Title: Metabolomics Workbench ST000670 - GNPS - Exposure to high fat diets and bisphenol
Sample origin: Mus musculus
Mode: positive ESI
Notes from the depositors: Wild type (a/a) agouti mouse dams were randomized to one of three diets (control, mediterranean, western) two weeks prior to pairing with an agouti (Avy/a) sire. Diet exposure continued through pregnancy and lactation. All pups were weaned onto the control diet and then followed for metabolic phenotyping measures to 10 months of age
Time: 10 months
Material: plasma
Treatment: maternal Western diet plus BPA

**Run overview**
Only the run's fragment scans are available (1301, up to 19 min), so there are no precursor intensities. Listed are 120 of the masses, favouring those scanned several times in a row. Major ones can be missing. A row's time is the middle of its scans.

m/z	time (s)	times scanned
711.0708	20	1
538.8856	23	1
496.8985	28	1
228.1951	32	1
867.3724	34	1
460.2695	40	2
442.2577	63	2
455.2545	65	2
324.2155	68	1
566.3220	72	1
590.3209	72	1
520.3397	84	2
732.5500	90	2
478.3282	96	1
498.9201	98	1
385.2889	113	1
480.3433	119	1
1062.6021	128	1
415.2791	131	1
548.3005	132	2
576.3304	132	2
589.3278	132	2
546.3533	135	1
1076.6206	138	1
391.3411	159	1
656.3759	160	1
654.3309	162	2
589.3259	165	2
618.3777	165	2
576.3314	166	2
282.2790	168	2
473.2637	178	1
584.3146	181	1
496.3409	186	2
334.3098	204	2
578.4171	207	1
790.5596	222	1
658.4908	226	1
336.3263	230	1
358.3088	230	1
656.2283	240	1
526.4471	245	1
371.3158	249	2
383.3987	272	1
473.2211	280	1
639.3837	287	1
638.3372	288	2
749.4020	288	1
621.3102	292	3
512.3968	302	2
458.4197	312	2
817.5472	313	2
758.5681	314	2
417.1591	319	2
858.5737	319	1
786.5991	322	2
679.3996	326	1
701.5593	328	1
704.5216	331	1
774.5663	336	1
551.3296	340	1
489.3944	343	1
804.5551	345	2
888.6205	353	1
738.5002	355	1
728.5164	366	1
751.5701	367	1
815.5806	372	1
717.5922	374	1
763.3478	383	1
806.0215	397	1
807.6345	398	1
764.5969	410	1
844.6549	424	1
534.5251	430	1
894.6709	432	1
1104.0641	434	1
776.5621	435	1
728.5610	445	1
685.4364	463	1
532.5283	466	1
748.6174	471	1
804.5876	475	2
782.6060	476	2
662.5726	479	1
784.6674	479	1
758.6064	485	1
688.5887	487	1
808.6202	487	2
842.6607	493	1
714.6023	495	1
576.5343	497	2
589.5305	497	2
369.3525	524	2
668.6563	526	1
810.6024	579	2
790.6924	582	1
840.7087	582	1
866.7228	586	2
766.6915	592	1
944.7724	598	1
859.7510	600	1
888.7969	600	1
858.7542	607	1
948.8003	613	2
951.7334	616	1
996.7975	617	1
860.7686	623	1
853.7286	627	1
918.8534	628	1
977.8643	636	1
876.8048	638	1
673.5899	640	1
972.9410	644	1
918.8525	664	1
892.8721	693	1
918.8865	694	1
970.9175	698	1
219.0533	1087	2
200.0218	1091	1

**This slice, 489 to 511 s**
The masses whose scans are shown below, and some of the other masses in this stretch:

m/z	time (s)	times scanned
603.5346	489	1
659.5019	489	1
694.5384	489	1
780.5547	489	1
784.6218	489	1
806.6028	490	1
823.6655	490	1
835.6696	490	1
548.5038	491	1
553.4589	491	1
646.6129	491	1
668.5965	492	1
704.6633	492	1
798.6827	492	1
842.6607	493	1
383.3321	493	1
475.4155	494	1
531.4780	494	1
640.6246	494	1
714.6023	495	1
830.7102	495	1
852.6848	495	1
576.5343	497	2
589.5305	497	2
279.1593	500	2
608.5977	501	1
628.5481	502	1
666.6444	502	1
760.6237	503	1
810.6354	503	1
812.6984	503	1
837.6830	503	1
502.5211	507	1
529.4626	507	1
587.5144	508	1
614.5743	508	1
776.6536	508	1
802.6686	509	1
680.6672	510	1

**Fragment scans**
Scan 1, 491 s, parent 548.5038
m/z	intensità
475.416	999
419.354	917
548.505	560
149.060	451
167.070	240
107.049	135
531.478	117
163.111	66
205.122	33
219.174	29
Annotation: [M+NH4]+ of C35H62O3; probably Irganox 1076, CCCCCCCCCCCCCCCCCCOC(=O)CCc1cc(C(C)(C)C)c(O)c(C(C)(C)C)c1 or a near isomer. Estimated probability 0.77. Likely class: Fatty Acyls.
Annotated peaks:
107.049 C7H7O+
149.060 C9H9O2+
163.111 C11H15O+
167.070 C9H11O3+
419.354 C27H47O3+
475.416 C31H55O3+ (loss of C4H11N)
531.478 C35H63O3+ (loss of NH3)
548.505 C35H66NO3+ (precursor)

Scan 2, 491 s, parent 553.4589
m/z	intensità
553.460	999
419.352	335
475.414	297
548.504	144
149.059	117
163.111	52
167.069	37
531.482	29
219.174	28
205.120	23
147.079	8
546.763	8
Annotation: Elutes with scan 1, and together they fit one molecule, C35H62O3, as [M+NH4]+ there and [M+Na]+ here. [M+Na]+ of C35H62O3; probably Irganox 1076, CCCCCCCCCCCCCCCCCCOC(=O)CCc1cc(C(C)(C)C)c(O)c(C(C)(C)C)c1 or a near isomer. Estimated probability 0.72. Likely class: Fatty Acyls. Another ion of the same compound would help confirm this.
Annotated peaks:
149.059 C9H9O2+
163.111 C11H15O+
167.069 C9H11O3+
205.120 C11H18NaO2+
219.174 C15H23O+
553.460 C35H62NaO3+ (precursor)

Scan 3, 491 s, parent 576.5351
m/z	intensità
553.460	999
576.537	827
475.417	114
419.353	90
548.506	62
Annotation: Tentative composition C37H70NO3+. This scan alone may not settle the call. Some main peaks are unassigned, so the spectrum may be mixed.

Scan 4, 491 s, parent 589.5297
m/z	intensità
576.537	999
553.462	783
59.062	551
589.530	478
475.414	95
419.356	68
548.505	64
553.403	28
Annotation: The ion is C37H69N2O3+. Another ion of the same compound would help confirm this. Some main peaks are unassigned, so the spectrum may be mixed.

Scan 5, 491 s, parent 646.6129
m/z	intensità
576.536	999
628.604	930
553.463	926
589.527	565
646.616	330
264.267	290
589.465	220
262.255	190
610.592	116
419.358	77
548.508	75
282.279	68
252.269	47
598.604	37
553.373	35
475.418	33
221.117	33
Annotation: Tentatively the lipid Cer 42:3;O2 (C42H79NO3, [M+H]+). Estimated probability 0.53.
Annotated peaks:
252.269 C17H34N+
264.267 C18H34N+
282.279 C18H36NO+
576.536 C37H70NO3+ (loss of C5H10)
610.592 C42H76NO+ (loss of 2 H2O)
628.604 C42H78NO2+ (loss of H2O)
646.616 C42H80NO3+ (precursor)

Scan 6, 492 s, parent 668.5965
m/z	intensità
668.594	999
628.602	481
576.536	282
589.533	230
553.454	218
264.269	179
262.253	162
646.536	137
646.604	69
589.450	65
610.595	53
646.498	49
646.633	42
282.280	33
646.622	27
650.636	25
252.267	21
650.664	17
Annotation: Appears at about the same time as scan 5, and together they fit one molecule, C42H79NO3, as [M+H]+ there and [M+Na]+ here. The ion is then C42H79NNaO3+.
Annotated peaks:
262.253 C18H32N+
264.269 C18H34N+
282.280 C18H36NO+
610.595 C42H76NO+
668.594 C42H79NNaO3+ (precursor)

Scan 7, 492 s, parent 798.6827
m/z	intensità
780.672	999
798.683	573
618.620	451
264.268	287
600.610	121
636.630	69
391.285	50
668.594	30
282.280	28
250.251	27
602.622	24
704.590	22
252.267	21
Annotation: C47H92NO8+; most likely C47H91NO8 as [M+H]+. No structure assigned. Estimated probability 1.00. Likely class: Sphingolipids.
Annotated peaks:
264.268 C18H34N+
391.285 C24H39O4+
600.610 C41H78NO+
618.620 C41H80NO2+
636.630 C41H82NO3+
780.672 C47H90NO7+ (loss of H2O)
798.683 C47H92NO8+ (precursor)

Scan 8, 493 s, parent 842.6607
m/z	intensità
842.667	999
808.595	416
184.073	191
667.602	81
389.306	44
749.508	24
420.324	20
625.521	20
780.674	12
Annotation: Tentative composition C48H93NO8P+.

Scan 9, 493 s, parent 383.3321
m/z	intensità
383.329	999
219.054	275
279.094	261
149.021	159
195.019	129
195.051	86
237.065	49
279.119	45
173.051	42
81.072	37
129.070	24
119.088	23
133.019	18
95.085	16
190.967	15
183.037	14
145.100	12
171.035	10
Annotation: Tentative composition C27H43O+. Possibly formed in the source.

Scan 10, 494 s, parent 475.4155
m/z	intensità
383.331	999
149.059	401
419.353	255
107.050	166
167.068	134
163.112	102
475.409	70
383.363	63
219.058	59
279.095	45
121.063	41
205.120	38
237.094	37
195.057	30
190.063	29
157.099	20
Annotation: The ion is C31H55O3+. This scan alone may not settle the call. Some main peaks are unassigned, so the spectrum may be mixed.

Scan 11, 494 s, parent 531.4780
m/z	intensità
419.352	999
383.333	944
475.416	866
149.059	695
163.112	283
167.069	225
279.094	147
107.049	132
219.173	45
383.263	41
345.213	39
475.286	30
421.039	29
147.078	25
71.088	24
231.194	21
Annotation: Elutes with scan 1, and together they fit one molecule, C35H62O3, as [M+NH4]+ there and [M+H]+ here. Tentatively Irganox 1076, CCCCCCCCCCCCCCCCCCOC(=O)CCc1cc(C(C)(C)C)c(O)c(C(C)(C)C)c1 or a related isomer (C35H62O3, [M+H]+). Estimated probability 0.55. Likely class: Fatty Acyls. This scan alone may not settle the call.
Annotated peaks:
107.049 C7H7O+
149.059 C9H9O2+
163.112 C11H15O+
219.173 C15H23O+
419.352 C27H47O3+
475.416 C31H55O3+ (loss of C4H8)

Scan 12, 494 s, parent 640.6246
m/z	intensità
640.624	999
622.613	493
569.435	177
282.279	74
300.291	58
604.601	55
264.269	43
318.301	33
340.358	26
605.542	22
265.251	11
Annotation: Tentatively the lipid Cer 40:0;O3 (C40H81NO4, [M+H]+). Estimated probability 0.52.
Annotated peaks:
264.269 C18H34N+
282.279 C18H36NO+
300.291 C18H38NO2+
318.301 C18H40NO3+
340.358 C22H46NO+
604.601 C40H78NO2+ (loss of 2 H2O)
622.613 C40H80NO3+ (loss of H2O)
640.624 C40H82NO4+ (precursor)

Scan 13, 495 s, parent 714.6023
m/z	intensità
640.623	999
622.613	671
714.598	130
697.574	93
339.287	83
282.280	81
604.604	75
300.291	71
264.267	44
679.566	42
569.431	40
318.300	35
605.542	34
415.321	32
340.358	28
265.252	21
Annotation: Tentative composition C45H80NO5+. This scan alone may not settle the call. Some main peaks are unassigned, so the spectrum may be mixed.

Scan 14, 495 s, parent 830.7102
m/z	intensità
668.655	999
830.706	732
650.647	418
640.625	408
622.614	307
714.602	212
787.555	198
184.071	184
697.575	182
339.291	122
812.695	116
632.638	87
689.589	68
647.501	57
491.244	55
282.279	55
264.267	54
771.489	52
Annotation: C48H96NO9+; most likely C48H95NO9 as [M+H]+. No structure assigned. Estimated probability 0.98.
Annotated peaks:
264.267 C18H34N+
282.279 C18H36NO+
339.291 C21H39O3+
622.614 C40H80NO3+
632.638 C42H82NO2+
640.625 C40H82NO4+
650.647 C42H84NO3+
668.655 C42H86NO4+
689.589 C40H81O8+
714.602 C45H80NO5+
812.695 C48H94NO8+ (loss of H2O)
830.706 C48H96NO9+ (precursor)

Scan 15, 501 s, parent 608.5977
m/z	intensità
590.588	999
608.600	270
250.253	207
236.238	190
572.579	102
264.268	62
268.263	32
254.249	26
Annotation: Tentatively the lipid Cer 39:1;O2 (C39H77NO3, [M+H]+). Estimated probability 0.62.
Annotated peaks:
236.238 C16H30N+
250.253 C17H32N+
264.268 C18H34N+
572.579 C39H74NO+ (loss of 2 H2O)
590.588 C39H76NO2+ (loss of H2O)
608.600 C39H78NO3+ (precursor)

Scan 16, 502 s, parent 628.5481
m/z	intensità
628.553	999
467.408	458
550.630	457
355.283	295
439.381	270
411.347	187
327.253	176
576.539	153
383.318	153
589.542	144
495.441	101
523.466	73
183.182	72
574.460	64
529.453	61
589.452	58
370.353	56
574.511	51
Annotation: Tentative composition C37H74NO6+. Estimated probability 0.79. Likely class: Glycerolipids.
Annotated peaks:
327.253 C19H35O4+
355.283 C21H39O4+
383.318 C23H43O4+
411.347 C25H47O4+
439.381 C27H51O4+
467.408 C29H55O4+
495.441 C31H59O4+
589.542 C35H73O6+ (loss of C2HN)
628.553 C37H74NO6+ (precursor)

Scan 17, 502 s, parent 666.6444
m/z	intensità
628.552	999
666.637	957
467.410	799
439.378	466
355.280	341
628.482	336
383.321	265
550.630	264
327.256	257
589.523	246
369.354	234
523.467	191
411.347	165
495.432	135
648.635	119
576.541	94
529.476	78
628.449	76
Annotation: Tentative composition C42H84NO4+. This scan alone may not settle the call.

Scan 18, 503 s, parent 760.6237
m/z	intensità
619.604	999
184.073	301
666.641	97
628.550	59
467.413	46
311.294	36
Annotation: The ion is C43H87NO7P+. Estimated probability 0.96. Likely class: Glycerophospholipids.
Annotated peaks:
184.073 C5H15NO4P+
467.413 C29H55O4+
619.604 C41H79O3+
666.641 C42H84NO4+ (loss of CH3O3P)

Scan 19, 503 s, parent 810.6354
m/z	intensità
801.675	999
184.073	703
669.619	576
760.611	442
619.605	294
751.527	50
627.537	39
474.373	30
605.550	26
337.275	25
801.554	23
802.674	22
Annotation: Tentative composition C47H89NO7P+. Estimated probability 0.84. Likely class: Glycerophospholipids. This scan alone may not settle the call.
Annotated peaks:
184.073 C5H15NO4P+
619.605 C41H79O3+
669.619 C45H81O3+

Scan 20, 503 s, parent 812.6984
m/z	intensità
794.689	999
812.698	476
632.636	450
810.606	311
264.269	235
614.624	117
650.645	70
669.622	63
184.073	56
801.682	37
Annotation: C48H94NO8+; most likely C48H93NO8 as [M+H]+. No structure assigned. Estimated probability 0.99. Likely class: Sphingolipids.
Annotated peaks:
264.269 C18H34N+
614.624 C42H80NO+
632.636 C42H82NO2+
650.645 C42H84NO3+
669.622 C45H81O3+
794.689 C48H92NO7+ (loss of H2O)
812.698 C48H94NO8+ (precursor)

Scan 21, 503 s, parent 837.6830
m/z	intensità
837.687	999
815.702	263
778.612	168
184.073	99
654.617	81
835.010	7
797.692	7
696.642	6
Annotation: Tentative composition C47H95N2NaO6P+. Estimated probability 0.82.
Annotated peaks:
778.612 C44H86NNaO6P+ (loss of C3H9N)
837.687 C47H95N2NaO6P+ (precursor)

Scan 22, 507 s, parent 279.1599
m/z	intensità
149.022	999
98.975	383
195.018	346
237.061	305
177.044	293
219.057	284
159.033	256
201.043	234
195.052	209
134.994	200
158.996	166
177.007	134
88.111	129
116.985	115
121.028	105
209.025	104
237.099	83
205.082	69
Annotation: The ion is C16H23O4+. Some main peaks are unassigned, so the spectrum may be mixed.

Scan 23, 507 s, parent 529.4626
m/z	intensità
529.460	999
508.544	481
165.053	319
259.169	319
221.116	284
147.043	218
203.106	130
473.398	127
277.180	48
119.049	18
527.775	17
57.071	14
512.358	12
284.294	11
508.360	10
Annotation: The ion is C35H61O3+. This scan alone may not settle the call.

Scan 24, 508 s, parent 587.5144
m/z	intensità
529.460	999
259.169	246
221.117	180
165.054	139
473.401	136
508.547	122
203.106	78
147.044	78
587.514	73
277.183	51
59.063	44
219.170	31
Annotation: Tentative formulas, best first: C37H67N2O3+, score 0.52. The first would be C37H66N2O3 as [M+H]+. Assuming C37H67N2O3+: assigned ions: 529.460 C35H61O3+, 473.401 C31H53O3+, 259.169 C17H23O2+, 221.117 C13H17O3+, 203.106 C13H15O2+, 165.054 C9H9O3+, 147.044 C9H7O2+. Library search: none.

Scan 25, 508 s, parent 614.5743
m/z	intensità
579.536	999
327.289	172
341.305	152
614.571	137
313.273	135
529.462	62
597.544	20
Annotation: Tentative composition C37H76NO5+.
Annotated peaks:
313.273 C19H37O3+
327.289 C20H39O3+
341.305 C21H41O3+
579.536 C37H71O4+ (loss of H2O + NH3)
614.571 C37H76NO5+ (precursor)

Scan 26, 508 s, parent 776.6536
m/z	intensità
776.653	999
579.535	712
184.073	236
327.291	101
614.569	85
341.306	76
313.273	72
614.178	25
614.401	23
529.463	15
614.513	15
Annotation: Tentatively the lipid PC O-36:0 (C44H90NO7P, [M+H]+). This scan alone may not settle the call. Estimated probability 0.67.
Annotated peaks:
184.073 C5H15NO4P+
313.273 C19H37O3+
327.291 C20H39O3+
341.306 C21H41O3+
579.535 C37H71O4+
776.653 C44H91NO7P+ (precursor)

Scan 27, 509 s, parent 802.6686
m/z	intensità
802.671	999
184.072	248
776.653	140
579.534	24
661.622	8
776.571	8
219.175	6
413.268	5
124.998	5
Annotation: ether phosphatidylcholine; PC O-38:1; C46H92NO7P; [M+H]+. Only the total of carbons and double bonds is known.
Annotated peaks:
184.072 C5H15NO4P+
579.534 C37H71O4+
776.653 C44H91NO7P+ (loss of C2H2)
802.671 C46H93NO7P+ (precursor)

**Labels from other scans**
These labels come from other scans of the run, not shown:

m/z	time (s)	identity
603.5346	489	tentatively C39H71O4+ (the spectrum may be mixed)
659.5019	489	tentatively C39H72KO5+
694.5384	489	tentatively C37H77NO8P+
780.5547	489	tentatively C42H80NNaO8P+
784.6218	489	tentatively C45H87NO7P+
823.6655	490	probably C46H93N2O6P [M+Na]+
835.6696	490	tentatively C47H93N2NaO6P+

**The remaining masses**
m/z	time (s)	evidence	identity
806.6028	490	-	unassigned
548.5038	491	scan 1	likely Irganox 1076 or an isomer, C35H62O3 [M+NH4]+, usually a lab contaminant
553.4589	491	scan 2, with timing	probably [M+Na]+ of the molecule that gives 548.5038 (likely Irganox 1076 or an isomer), usually a lab contaminant
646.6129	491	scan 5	tentatively Cer 42:3;O2, C42H79NO3 [M+H]+
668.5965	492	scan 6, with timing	probably [M+Na]+ of the molecule that gives 646.6129 (tentatively Cer 42:3;O2)
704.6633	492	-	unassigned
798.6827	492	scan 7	probably C47H91NO8 [M+H]+
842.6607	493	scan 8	tentatively C48H93NO8P+
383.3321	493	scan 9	tentatively C27H43O+
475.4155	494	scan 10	probably C31H55O3+ (the spectrum may be mixed)
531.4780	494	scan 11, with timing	probably [M+H]+ of the molecule that gives 548.5038 (likely Irganox 1076 or an isomer), usually a lab contaminant
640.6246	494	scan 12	tentatively Cer 40:0;O3, C40H81NO4 [M+H]+
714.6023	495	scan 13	tentatively C45H80NO5+ (the spectrum may be mixed)
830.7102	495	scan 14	probably C48H95NO9 [M+H]+
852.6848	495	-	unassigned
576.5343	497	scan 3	tentatively C37H70NO3+ (the spectrum may be mixed)
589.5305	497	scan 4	probably C37H69N2O3+ (the spectrum may be mixed)
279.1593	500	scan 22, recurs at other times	probably C16H23O4+ (the spectrum may be mixed) (perhaps background, or a peak's tail)
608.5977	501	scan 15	tentatively Cer 39:1;O2, C39H77NO3 [M+H]+
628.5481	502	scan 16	tentatively C37H74NO6+
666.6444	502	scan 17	tentatively C42H84NO4+
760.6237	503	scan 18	C43H87NO7P+
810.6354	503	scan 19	tentatively C47H89NO7P+
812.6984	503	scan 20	probably C48H93NO8 [M+H]+
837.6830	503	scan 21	tentatively C47H95N2NaO6P+
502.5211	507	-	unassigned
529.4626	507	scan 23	probably C35H61O3+
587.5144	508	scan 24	unassigned
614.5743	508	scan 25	tentatively C37H76NO5+
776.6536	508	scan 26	tentatively PC O-36:0, C44H90NO7P [M+H]+
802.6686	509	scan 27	PC O-38:1, C46H92NO7P [M+H]+
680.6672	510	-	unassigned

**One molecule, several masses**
- At 491 s, 3 masses probably come from one molecule, likely Irganox 1076 or an isomer (C35H62O3), usually a lab contaminant: 548.5038 [M+NH4]+, 531.4780 [M+H]+ and 553.4589 [M+Na]+.
- At 491 s, 2 masses probably come from one molecule, tentatively Cer 42:3;O2 (C42H79NO3): 646.6129 [M+H]+ and 668.5965 [M+Na]+.